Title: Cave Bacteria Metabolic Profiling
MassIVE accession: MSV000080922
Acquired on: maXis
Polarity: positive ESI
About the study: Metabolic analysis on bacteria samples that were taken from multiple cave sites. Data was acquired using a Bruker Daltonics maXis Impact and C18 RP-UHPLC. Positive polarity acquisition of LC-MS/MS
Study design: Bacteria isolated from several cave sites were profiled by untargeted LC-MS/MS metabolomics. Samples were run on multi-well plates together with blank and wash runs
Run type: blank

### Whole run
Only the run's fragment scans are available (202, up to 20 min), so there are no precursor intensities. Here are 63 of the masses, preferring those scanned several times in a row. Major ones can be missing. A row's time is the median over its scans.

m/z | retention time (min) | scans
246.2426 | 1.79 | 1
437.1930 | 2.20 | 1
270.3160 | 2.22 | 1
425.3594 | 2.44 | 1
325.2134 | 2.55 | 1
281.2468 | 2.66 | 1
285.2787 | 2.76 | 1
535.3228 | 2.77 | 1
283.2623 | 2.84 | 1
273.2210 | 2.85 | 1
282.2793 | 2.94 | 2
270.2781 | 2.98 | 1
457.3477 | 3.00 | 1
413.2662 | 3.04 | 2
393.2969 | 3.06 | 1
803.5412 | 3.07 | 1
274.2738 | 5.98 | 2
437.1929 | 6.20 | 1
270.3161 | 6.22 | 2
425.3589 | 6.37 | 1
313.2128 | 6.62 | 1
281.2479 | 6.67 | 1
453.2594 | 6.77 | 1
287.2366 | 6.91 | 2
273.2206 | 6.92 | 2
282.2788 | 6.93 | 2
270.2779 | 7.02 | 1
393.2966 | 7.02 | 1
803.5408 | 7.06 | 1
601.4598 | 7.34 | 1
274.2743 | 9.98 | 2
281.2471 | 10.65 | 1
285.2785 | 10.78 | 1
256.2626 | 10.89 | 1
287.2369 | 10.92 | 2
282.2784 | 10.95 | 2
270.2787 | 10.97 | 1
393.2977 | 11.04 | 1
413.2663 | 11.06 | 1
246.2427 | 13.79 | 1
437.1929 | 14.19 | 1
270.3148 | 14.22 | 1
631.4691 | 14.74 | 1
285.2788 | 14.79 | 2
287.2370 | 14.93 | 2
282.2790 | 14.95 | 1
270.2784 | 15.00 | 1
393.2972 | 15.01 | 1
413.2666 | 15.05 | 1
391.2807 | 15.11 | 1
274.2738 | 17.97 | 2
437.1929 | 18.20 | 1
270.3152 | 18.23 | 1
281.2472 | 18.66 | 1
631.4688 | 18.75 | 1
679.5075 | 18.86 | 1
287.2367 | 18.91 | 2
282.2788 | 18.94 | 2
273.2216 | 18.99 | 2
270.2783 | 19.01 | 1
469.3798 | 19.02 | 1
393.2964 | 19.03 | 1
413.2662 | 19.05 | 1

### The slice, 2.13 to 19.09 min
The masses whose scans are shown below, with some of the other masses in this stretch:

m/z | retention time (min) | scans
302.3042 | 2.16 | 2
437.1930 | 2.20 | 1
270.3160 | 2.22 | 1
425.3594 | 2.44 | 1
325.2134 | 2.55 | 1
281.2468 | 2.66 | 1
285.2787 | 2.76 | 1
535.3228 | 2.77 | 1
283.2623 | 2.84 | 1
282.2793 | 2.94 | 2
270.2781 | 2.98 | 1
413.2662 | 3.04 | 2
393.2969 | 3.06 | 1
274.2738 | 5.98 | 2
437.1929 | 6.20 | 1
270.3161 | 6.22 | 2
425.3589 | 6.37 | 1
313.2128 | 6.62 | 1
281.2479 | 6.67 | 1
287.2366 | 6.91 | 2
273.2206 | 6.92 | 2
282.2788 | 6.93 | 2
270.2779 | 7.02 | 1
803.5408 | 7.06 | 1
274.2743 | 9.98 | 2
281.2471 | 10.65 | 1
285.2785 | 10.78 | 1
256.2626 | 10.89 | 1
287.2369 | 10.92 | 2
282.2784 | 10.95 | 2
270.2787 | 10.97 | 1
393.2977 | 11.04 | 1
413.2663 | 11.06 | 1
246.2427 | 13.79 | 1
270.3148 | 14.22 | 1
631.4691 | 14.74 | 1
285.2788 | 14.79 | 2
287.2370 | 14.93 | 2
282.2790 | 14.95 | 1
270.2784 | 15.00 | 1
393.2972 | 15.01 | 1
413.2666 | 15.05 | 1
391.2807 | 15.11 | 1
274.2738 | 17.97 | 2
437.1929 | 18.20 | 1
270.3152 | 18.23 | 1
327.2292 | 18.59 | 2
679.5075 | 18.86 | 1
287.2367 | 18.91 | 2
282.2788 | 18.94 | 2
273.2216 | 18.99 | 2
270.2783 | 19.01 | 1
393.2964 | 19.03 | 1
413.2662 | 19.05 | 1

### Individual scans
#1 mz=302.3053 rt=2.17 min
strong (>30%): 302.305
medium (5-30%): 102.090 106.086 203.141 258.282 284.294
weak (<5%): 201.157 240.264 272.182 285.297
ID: Composition C18H40NO2+; not identified further. Confidence 0.97.
Peaks: 302.305: C18H40NO2+ (precursor) | 284.294: C18H38NO+ (H2O lost) | 258.282: C16H36NO+ (C2H4O lost) | 106.086: C4H12NO2+ | 102.090: C5H12NO+

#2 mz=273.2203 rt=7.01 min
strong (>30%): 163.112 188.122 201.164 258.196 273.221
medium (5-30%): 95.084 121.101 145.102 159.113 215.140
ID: Composition C19H29O+; not identified further. Confidence 0.98.
Peaks: 273.221: C19H29O+ (precursor) | 201.164: C15H21+ (C4H8O lost) | 163.112: C11H15O+ | 145.102: C11H13+ | 121.101: C9H13+ | 95.084: C7H11+

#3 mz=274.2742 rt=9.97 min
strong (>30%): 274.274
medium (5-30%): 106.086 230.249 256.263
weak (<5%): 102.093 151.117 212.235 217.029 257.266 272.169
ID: Likely formula C16H35NO2 ([M+H]+, ion C16H36NO2+). Confidence 0.79.
Structure candidates, most likely first: Palmitic acid, CCCCCCCCCCCCCCCC(=O)O as [M+NH4]+ 0.08 | Lauryldiethanolamine, CCCCCCCCCCCCN(CCO)CCO as [M+H]+ 0.04 | none of these 0.88
Peaks: 274.274: C16H36NO2+ (precursor) | 256.263: C16H34NO+ (H2O lost) | 230.249: C14H32NO+ (C2H4O lost) | 212.235: C14H30N+ (C2H6O2 lost) | 106.086: C4H12NO2+ | 102.093: C5H12NO+

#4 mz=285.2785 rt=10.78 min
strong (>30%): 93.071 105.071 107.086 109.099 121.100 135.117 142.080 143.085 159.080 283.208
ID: Tentative composition C18H37O2+. A better scan would help confirm this. Some main peaks are unassigned, so the spectrum may be mixed.

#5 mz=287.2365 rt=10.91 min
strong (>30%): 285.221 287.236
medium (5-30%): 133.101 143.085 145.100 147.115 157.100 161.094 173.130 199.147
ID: Composition C20H31O+; not identified further. Confidence 1.00.
Peaks: 287.236: C20H31O+ (precursor) | 199.147: C15H19+ (C5H12O lost) | 157.100: C12H13+ | 147.115: C11H15+ | 145.100: C11H13+ | 143.085: C11H11+ | 133.101: C10H13+

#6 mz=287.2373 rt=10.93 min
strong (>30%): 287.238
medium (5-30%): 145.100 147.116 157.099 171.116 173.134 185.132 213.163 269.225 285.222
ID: Composition C20H31O+; not identified further. Confidence 1.00.
Peaks: 287.238: C20H31O+ (precursor) | 269.225: C20H29+ (H2O lost) | 213.163: C16H21+ (C4H10O lost) | 185.132: C14H17+ | 173.134: C13H17+ | 171.116: C13H15+ | 147.116: C11H15+ | 145.100: C11H13+

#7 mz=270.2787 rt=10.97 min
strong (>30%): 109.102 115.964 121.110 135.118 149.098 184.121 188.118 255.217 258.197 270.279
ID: Not annotated.

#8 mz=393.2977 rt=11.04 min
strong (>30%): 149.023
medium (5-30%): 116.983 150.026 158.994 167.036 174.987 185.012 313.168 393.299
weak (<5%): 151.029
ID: Tentative composition C22H42NaO4+. A better scan would help confirm this.

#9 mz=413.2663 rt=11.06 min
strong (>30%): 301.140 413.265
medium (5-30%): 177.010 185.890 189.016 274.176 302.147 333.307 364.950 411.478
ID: Tentative composition C24H38NaO4+.

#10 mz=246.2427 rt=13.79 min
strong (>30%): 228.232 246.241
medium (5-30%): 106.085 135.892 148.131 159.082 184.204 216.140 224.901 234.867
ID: Tentative composition C14H32NO2+.

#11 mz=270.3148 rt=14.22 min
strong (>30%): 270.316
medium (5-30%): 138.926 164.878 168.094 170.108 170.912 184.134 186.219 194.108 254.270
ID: Tentative composition C18H40N+.

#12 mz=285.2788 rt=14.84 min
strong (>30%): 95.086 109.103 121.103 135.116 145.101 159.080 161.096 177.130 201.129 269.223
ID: Tentative composition C18H37O2+.

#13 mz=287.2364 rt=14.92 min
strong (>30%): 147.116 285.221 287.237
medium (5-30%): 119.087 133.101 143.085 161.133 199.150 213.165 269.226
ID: Composition C20H31O+; not identified further. Confidence 1.00.
Peaks: 287.237: C20H31O+ (precursor) | 269.226: C20H29+ (H2O lost) | 213.165: C16H21+ (C4H10O lost) | 199.150: C15H19+ (C5H12O lost) | 161.133: C12H17+ | 147.116: C11H15+ | 143.085: C11H11+ | 133.101: C10H13+ | 119.087: C9H11+

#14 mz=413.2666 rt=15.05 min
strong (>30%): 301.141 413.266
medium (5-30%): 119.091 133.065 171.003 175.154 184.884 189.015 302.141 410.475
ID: Tentatively Diisooctyl phthalate, CC(C)CCCCCOC(=O)c1ccccc1C(=O)OCCCCCC(C)C or a related isomer (C24H38O4, [M+Na]+).

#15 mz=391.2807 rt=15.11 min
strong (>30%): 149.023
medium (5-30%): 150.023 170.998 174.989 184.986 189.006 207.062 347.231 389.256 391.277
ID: Tentative composition C24H39O4+. A better scan would help confirm this. Some main peaks are unassigned, so the spectrum may be mixed.

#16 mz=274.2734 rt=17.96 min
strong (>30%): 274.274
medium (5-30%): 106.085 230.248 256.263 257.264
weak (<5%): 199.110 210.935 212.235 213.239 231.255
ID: Composition C16H36NO2+; not identified further. Confidence 0.91.
Structure candidates, most likely first: Palmitic acid, CCCCCCCCCCCCCCCC(=O)O as [M+NH4]+ 0.06 | Lauryldiethanolamine, CCCCCCCCCCCCN(CCO)CCO as [M+H]+ 0.04 | none of these 0.90
Peaks: 274.274: C16H36NO2+ (precursor) | 256.263: C16H34NO+ (H2O lost) | 230.248: C14H32NO+ (C2H4O lost) | 212.235: C14H30N+ (C2H6O2 lost) | 106.085: C4H12NO2+

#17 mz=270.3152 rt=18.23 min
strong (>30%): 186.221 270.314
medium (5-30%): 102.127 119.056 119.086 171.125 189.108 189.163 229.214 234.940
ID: Tentative composition C18H40N+.

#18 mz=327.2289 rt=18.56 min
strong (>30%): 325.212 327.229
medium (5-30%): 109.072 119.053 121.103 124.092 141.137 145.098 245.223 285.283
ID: Small ions: 121.103 C9H13+.

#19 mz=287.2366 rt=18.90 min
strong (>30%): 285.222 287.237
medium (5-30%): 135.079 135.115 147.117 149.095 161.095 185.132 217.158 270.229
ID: Composition C20H31O+; not identified further. Confidence 1.00.
Peaks: 287.237: C20H31O+ (precursor) | 217.158: C15H21O+ (C5H10 lost) | 185.132: C14H17+ | 161.095: C11H13O+ | 149.095: C10H13O+ | 147.117: C11H15+ | 135.115: C10H15+ | 135.079: C9H11O+

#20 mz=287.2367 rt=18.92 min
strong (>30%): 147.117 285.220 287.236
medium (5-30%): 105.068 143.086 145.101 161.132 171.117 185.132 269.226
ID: Composition C20H31O+; not identified further. Confidence 1.00.
Peaks: 287.236: C20H31O+ (precursor) | 269.226: C20H29+ (H2O lost) | 185.132: C14H17+ | 171.117: C13H15+ | 161.132: C12H17+ | 147.117: C11H15+ | 145.101: C11H13+ | 143.086: C11H11+ | 105.068: C8H9+

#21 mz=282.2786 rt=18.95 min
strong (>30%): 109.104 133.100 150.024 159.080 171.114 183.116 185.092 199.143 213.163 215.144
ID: Tentative composition C18H36NO+. A better scan would help confirm this. Some main peaks are unassigned, so the spectrum may be mixed.

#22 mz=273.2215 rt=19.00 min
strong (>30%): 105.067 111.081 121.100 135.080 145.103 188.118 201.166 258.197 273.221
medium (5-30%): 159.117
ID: Tentative composition C19H29O+. Confidence 0.85.
Structure candidates for C19H28O [M+H]+, most likely first: C=C(C=CC1C(C)=CCCC1(C)C)CC=CC=CCO 0.11 | CC(C=CC1=C(C)CCCC1(C)C)=CC=CC=CCO 0.09 | C=C(C=CC1=C(C)CCCC1(C)C)CC=CC=CCO 0.06 | none of these 0.74
Peaks: 273.221: C19H29O+ (precursor) | 201.166: C15H21+ (C4H8O lost) | 159.117: C12H15+ | 145.103: C11H13+ | 135.080: C9H11O+ | 121.100: C9H13+ | 111.081: C7H11O+

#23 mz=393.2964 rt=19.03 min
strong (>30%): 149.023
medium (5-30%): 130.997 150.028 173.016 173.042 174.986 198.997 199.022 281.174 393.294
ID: Tentative composition C22H42NaO4+. A better scan would help confirm this.

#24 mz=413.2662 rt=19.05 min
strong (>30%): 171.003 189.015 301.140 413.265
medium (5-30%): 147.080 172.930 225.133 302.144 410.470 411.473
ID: Tentatively Diisooctyl phthalate, CC(C)CCCCCOC(=O)c1ccccc1C(=O)OCCCCCC(C)C or a related isomer (C24H38O4, [M+Na]+).

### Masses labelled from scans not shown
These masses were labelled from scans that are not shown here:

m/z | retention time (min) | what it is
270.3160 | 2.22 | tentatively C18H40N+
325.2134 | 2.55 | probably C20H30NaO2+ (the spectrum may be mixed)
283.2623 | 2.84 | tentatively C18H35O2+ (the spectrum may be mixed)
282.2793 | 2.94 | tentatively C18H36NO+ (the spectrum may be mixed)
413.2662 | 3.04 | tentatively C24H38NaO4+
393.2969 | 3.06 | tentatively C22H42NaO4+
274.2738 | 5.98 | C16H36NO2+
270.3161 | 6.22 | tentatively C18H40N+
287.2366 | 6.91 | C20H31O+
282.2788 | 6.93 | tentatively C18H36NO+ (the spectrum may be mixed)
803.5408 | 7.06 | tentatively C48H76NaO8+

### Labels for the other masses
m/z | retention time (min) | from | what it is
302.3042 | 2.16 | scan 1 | C18H40NO2+
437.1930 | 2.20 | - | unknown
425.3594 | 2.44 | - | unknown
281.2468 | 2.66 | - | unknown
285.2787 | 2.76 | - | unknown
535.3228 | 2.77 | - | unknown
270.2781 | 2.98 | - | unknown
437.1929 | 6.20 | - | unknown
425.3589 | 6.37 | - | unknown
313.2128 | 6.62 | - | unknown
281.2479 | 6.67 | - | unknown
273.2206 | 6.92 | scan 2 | C19H29O+
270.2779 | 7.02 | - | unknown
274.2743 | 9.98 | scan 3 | probably C16H35NO2 [M+H]+
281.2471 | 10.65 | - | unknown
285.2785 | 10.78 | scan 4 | tentatively C18H37O2+ (the spectrum may be mixed)
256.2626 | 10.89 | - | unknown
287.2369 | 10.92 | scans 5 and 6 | C20H31O+
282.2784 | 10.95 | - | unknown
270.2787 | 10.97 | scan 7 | unknown
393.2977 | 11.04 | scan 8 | tentatively C22H42NaO4+
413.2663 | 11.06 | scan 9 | tentatively C24H38NaO4+
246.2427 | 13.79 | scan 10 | tentatively C14H32NO2+
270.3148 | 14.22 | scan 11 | tentatively C18H40N+
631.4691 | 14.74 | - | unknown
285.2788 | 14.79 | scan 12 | tentatively C18H37O2+
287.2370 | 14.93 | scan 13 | C20H31O+
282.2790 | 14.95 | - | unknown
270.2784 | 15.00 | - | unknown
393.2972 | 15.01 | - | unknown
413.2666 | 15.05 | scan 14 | tentatively Diisooctyl phthalate or an isomer, C24H38O4 [M+Na]+, usually a lab contaminant
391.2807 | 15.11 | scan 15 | tentatively C24H39O4+ (the spectrum may be mixed)
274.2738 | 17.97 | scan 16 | C16H36NO2+
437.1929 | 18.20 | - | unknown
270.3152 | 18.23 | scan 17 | tentatively C18H40N+
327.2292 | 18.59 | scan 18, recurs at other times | unknown (perhaps background, or a peak's tail)
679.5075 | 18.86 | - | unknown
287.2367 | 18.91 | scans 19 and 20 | C20H31O+
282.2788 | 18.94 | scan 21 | tentatively C18H36NO+ (the spectrum may be mixed)
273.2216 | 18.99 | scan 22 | tentatively C19H29O+
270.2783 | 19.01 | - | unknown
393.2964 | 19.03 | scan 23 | tentatively C22H42NaO4+
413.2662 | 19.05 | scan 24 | tentatively Diisooctyl phthalate or an isomer, C24H38O4 [M+Na]+, usually a lab contaminant